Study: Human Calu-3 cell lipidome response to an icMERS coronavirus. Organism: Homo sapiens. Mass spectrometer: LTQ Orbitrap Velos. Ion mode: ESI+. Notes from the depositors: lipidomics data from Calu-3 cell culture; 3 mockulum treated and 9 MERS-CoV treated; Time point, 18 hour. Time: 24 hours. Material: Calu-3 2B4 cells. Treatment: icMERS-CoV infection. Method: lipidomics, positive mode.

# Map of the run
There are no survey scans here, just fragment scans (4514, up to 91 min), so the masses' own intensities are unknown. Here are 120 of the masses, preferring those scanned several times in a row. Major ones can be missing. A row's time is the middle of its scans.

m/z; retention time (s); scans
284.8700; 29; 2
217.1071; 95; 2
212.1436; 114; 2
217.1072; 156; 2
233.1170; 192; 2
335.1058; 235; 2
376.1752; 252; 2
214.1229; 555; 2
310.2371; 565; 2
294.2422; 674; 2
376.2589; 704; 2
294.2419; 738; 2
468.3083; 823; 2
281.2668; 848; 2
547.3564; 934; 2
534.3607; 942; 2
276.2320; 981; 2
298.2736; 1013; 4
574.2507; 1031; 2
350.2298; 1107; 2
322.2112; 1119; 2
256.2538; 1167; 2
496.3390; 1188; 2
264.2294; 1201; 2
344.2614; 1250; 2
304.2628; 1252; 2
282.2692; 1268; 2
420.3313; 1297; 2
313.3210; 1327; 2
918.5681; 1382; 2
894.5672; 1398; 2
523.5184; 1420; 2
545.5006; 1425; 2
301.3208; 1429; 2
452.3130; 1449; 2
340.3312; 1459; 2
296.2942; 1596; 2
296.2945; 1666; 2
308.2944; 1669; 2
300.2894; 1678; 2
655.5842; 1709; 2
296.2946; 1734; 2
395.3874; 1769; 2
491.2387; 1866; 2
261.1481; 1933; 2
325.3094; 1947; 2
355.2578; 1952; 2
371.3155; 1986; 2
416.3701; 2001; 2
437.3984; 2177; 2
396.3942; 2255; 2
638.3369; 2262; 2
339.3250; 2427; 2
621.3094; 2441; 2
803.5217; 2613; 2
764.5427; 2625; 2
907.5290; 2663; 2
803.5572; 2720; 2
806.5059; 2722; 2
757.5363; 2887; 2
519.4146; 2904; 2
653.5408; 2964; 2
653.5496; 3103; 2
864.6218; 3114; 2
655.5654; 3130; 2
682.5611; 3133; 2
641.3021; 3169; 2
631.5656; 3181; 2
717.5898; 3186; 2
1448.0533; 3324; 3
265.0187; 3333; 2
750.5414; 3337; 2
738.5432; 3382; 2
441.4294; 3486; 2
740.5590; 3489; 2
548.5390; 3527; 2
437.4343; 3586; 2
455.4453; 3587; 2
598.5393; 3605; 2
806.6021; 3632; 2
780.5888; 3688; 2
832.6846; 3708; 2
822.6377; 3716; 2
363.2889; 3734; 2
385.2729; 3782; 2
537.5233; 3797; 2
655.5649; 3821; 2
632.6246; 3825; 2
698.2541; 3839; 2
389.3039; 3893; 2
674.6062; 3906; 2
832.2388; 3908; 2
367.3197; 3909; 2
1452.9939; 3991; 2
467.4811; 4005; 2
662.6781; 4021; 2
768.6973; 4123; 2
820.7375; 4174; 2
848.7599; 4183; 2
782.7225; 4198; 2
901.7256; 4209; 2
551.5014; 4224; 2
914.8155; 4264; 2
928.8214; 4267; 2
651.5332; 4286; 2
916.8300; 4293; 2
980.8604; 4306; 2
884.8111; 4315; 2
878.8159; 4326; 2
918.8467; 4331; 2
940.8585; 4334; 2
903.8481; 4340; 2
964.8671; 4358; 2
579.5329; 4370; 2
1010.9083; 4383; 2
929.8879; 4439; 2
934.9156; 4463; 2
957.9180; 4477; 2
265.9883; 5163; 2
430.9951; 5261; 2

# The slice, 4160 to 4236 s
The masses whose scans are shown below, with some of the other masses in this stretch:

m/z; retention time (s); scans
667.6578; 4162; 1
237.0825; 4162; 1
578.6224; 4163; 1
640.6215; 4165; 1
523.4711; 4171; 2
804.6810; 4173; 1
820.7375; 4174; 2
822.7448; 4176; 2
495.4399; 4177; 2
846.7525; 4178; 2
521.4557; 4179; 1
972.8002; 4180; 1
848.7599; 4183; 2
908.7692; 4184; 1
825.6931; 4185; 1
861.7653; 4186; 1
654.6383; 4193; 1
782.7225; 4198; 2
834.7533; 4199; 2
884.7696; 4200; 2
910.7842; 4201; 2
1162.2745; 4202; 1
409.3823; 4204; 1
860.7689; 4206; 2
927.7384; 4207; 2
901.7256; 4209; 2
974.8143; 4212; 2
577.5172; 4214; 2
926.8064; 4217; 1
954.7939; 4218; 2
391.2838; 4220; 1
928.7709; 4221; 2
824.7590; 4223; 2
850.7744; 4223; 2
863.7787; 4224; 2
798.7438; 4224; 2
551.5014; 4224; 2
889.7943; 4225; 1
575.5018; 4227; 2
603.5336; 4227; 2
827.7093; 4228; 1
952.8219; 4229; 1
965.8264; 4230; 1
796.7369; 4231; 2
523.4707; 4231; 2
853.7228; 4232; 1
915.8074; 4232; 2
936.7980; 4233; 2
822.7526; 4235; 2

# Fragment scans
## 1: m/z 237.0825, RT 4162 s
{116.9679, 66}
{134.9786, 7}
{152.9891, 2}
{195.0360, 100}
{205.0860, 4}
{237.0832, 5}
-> Reads as inorganic or metal-containing ion. (p = 0.93)

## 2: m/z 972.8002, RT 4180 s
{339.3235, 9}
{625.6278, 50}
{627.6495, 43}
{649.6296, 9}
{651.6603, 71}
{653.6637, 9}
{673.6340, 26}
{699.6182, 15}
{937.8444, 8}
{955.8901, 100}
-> Tentative composition C63H106NO6+.

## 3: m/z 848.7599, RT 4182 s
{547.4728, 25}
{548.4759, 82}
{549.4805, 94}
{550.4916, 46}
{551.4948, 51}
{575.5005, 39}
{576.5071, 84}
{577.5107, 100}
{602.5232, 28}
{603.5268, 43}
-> Ion formula C53H100NO6+; adduct and structure open. The selected precursor is its M+2 isotope peak.

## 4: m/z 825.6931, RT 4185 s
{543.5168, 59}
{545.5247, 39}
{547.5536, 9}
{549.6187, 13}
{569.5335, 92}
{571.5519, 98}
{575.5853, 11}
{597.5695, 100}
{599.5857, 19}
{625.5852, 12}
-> Ion formula C51H94NaO6+; adduct and structure open. This scan alone may not settle the call.

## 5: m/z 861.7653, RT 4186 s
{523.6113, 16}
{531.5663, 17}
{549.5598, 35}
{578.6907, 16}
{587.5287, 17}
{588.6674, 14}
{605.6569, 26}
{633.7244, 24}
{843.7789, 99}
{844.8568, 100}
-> Tentative composition C53H101N2O6+. This ion alone may not settle the call.

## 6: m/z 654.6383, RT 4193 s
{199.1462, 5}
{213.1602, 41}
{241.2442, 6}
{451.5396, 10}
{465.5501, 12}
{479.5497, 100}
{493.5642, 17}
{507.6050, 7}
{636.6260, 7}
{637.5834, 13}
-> Tentative composition C41H84NO4+. This scan alone may not settle the call. Some main peaks are unassigned, so the spectrum may be mixed.

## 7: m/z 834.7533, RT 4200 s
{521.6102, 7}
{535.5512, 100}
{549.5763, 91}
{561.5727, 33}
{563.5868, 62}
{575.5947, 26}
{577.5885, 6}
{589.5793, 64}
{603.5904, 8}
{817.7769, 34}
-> Tentative composition C52H100NO6+.

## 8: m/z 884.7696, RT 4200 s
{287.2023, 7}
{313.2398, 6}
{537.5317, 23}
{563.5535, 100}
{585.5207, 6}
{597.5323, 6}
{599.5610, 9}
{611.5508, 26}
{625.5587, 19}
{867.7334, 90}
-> Tentative composition C56H102NO6+. This scan alone may not settle the call.

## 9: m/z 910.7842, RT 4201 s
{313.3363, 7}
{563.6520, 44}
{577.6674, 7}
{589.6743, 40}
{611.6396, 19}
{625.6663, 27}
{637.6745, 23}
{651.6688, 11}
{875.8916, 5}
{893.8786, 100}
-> Tentative composition C58H104NO6+.

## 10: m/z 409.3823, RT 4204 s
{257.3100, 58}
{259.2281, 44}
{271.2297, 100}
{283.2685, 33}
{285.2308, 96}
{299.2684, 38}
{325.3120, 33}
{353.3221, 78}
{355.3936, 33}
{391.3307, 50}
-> Ion formula C30H49+; adduct and structure open. This scan alone may not settle the call. Some main peaks are unassigned, so the spectrum may be mixed.

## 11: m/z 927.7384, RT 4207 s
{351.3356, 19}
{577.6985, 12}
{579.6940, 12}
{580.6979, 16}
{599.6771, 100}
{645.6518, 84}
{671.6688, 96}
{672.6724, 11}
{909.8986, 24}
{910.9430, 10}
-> Ion formula C59H100NaO6+; adduct and structure open. This scan alone may not settle the call.

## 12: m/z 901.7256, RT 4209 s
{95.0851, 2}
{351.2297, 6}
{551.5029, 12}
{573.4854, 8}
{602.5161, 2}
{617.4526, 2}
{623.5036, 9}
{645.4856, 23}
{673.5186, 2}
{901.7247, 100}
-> Tentative composition C57H98NaO6+.
Annotated peaks:
- 95.0851 = C7H11+
- 351.2297 = C22H32NaO2+
- 617.4526 = C39H62NaO4+
- 645.4856 = C41H66NaO4+
- 673.5186 = C43H70NaO4+
- 901.7247 = C57H98NaO6+ precursor

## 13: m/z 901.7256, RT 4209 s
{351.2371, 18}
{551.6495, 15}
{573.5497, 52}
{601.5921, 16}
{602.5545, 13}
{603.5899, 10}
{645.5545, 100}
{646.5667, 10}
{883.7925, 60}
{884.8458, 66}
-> Tentative composition C57H98NaO6+. This scan alone may not settle the call.

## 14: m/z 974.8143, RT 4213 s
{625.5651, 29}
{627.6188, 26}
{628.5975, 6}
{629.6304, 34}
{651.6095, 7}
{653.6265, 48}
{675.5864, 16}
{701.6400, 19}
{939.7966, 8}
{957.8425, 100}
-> Tentative composition C63H108NO6+.

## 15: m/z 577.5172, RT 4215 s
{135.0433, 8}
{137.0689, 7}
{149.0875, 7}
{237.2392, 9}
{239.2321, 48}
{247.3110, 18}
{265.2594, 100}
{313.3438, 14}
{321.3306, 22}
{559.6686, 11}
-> Ion formula C37H69O4+; adduct and structure open. This scan alone may not settle the call.

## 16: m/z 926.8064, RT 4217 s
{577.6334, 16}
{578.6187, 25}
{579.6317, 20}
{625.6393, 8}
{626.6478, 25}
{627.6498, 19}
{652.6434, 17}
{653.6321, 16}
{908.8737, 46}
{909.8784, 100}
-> Ion formula C59H106NO6+; adduct and structure open. The selected precursor is its M+2 isotope peak.

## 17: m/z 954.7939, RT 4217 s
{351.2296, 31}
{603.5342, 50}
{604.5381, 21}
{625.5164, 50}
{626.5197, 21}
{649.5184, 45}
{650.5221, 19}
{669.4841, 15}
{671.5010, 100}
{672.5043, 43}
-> No annotation.

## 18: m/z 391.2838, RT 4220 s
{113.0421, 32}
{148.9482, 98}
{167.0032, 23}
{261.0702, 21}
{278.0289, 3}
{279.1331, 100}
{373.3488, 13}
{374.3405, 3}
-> Tentative composition C24H39O4+. This scan alone may not settle the call. Some main peaks are unassigned, so the spectrum may be mixed.

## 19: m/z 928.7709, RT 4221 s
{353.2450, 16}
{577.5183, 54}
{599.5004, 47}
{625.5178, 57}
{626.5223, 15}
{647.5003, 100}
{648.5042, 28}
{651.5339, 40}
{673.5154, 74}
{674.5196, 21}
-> Unknown.

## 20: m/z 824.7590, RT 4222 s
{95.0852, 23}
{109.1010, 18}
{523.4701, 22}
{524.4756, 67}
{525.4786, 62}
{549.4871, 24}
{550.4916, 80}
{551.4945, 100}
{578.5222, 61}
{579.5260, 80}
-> Tentative composition C51H100NO6+. The selected precursor is its M+2 isotope peak.

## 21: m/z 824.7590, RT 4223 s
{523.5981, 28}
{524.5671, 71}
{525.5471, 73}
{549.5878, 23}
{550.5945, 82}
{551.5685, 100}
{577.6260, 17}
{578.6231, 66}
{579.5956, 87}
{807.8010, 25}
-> Tentative composition C51H100NO6+. The selected precursor is its M+2 isotope peak. (p = 0.56)

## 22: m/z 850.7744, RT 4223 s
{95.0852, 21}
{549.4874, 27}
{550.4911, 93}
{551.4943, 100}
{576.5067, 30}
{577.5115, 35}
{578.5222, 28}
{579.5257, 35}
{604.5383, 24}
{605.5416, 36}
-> Tentative composition C53H102NO6+. The selected precursor is its M+2 isotope peak.

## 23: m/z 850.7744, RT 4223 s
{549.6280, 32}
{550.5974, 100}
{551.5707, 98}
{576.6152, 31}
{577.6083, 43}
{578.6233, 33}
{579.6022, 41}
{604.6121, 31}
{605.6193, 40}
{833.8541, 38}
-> Tentative composition C53H102NO6+. The selected precursor is its M+2 isotope peak.

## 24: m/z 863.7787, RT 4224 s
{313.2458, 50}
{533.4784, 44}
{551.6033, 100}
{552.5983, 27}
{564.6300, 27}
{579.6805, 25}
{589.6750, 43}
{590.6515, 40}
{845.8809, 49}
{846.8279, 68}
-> Tentative composition C53H103N2O6+. This ion alone may not settle the call.

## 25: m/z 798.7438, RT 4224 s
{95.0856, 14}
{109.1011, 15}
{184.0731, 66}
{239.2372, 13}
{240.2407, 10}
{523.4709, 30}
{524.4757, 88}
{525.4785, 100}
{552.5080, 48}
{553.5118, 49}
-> Fragments with one fitting formula: 109.1011 C8H13+, 95.0856 C7H11+.

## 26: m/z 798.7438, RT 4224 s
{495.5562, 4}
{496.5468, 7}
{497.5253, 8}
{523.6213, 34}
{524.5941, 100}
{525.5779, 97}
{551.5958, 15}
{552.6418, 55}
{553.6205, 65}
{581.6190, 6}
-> Tentative composition C49H98NO6+. The selected precursor is its M+2 isotope peak.

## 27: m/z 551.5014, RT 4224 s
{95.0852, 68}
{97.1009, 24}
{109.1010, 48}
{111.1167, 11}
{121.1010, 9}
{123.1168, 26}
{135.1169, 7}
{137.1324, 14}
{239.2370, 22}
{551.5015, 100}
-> Tentative composition C35H67O4+. This scan alone may not settle the call. (p = 0.75).
Annotated peaks:
- 95.0852 = C7H11+
- 97.1009 = C7H13+
- 109.1010 = C8H13+
- 111.1167 = C8H15+
- 121.1010 = C9H13+
- 123.1168 = C9H15+
- 135.1169 = C10H15+
- 137.1324 = C10H17+
- 239.2370 = C16H31O+
- 551.5015 = C35H67O4+ precursor

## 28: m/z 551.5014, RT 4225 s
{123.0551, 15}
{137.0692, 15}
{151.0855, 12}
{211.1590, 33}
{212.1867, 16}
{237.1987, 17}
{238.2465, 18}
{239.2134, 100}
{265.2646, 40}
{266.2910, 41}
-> Tentative composition C35H67O4+. This scan alone may not settle the call.

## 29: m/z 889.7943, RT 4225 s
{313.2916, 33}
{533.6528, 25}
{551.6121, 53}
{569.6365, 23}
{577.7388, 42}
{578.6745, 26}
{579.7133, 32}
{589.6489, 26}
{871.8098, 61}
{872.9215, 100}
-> Tentative composition C55H105N2O6+. This ion alone may not settle the call.

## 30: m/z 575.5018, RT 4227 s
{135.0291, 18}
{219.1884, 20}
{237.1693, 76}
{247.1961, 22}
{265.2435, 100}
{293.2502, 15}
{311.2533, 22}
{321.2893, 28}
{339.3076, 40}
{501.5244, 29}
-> Tentative composition C37H67O4+. This scan alone may not settle the call.

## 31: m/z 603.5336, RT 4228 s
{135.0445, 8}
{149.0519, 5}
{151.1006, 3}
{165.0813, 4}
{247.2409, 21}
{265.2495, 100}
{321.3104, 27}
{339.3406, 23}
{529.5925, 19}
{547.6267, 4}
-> Ion formula C39H71O4+; adduct and structure open. This scan alone may not settle the call.

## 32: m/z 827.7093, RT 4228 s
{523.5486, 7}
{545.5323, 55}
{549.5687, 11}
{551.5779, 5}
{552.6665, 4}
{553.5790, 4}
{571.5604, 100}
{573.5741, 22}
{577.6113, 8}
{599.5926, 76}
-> Ion formula C51H96NaO6+; adduct and structure open. This scan alone may not settle the call.

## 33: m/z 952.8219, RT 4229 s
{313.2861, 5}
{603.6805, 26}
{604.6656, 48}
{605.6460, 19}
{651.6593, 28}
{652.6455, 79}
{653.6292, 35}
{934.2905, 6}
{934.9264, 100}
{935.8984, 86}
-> Tentative composition C61H108NO6+. The selected precursor is its M+2 isotope peak.

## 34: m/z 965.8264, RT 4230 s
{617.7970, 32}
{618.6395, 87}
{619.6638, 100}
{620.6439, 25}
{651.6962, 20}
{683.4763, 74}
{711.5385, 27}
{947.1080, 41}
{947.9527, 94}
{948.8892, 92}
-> Tentative composition C61H109N2O6+. This ion alone may not settle the call.

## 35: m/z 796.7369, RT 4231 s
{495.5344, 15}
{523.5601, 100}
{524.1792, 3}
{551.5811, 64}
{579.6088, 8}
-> Tentative composition C49H98NO6+. This scan alone may not settle the call. Some main peaks are unassigned, so the spectrum may be mixed.

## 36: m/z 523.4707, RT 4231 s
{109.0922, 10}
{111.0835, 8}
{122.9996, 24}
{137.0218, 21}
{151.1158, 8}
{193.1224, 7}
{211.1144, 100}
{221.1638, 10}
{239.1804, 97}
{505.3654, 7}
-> Ion formula C33H63O4+; adduct and structure open. This scan alone may not settle the call.

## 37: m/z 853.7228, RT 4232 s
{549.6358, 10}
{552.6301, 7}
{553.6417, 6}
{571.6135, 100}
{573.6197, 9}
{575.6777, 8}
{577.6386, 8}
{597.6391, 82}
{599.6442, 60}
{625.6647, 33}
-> C53H98NaO6+; most likely C53H98O6 as [M+Na]+. No structure assigned. This scan alone may not settle the call. (p = 0.89).
Annotated peaks:
- 549.6358 = C39H81+

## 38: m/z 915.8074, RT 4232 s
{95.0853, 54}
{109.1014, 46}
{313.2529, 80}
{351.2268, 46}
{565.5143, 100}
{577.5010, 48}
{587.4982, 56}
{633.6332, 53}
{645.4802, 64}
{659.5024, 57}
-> Fragments with one fitting formula: 109.1014 C8H13+, 95.0853 C7H11+.

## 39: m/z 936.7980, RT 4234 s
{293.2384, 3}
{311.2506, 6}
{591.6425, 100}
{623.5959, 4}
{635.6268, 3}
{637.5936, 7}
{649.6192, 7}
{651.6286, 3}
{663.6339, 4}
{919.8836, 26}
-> Tentative composition C60H106NO6+.
Annotated peaks:
- 591.6425 = C41H83O+
- 637.5936 = C44H77O2+

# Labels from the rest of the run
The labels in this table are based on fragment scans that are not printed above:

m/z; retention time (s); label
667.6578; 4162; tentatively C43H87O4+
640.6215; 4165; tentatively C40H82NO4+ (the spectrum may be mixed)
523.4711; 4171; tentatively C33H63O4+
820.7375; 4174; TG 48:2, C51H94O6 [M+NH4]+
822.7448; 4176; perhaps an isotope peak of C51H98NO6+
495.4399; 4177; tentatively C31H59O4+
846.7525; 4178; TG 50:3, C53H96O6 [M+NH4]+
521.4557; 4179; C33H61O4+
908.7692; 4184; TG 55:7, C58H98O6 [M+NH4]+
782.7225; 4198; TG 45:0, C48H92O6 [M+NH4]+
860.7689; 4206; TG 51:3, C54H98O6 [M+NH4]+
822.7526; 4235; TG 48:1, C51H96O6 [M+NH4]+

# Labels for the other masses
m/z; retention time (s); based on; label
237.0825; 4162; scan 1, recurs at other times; probably an inorganic or metal-containing ion (perhaps background, or a peak's tail)
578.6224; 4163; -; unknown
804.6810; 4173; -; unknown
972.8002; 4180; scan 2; tentatively C63H106NO6+
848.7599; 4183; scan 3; perhaps an isotope peak of C53H100NO6+
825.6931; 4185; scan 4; probably C51H94NaO6+
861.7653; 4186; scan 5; tentatively C53H101N2O6+
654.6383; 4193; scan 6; tentatively C41H84NO4+ (the spectrum may be mixed)
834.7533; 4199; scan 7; tentatively C52H100NO6+
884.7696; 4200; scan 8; tentatively C56H102NO6+
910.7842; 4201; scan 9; tentatively C58H104NO6+
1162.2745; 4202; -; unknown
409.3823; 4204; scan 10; probably C30H49+ (the spectrum may be mixed)
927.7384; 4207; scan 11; probably C59H100NaO6+
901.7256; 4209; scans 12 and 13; tentatively C57H98NaO6+
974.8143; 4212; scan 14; tentatively C63H108NO6+
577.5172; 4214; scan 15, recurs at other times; probably C37H69O4+ (perhaps background, or a peak's tail)
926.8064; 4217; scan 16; perhaps an isotope peak of C59H106NO6+
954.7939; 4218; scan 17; unknown
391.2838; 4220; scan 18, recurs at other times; tentatively C24H39O4+ (the spectrum may be mixed) (perhaps background, or a peak's tail)
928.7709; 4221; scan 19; unknown
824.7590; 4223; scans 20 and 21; perhaps an isotope peak of C51H100NO6+
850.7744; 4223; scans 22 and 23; perhaps an isotope peak of C53H102NO6+
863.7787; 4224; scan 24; tentatively C53H103N2O6+
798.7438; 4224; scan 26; perhaps an isotope peak of C49H98NO6+
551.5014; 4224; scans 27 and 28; tentatively C35H67O4+
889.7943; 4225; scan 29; tentatively C55H105N2O6+
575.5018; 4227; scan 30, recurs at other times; tentatively C37H67O4+ (perhaps background, or a peak's tail)
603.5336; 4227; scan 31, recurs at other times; probably C39H71O4+ (perhaps background, or a peak's tail)
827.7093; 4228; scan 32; probably C51H96NaO6+
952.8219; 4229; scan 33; perhaps an isotope peak of C61H108NO6+
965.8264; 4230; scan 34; tentatively C61H109N2O6+
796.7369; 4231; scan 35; tentatively C49H98NO6+ (the spectrum may be mixed)
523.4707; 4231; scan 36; probably C33H63O4+
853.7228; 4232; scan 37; probably C53H98O6 [M+Na]+
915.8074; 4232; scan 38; unknown
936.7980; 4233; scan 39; tentatively C60H106NO6+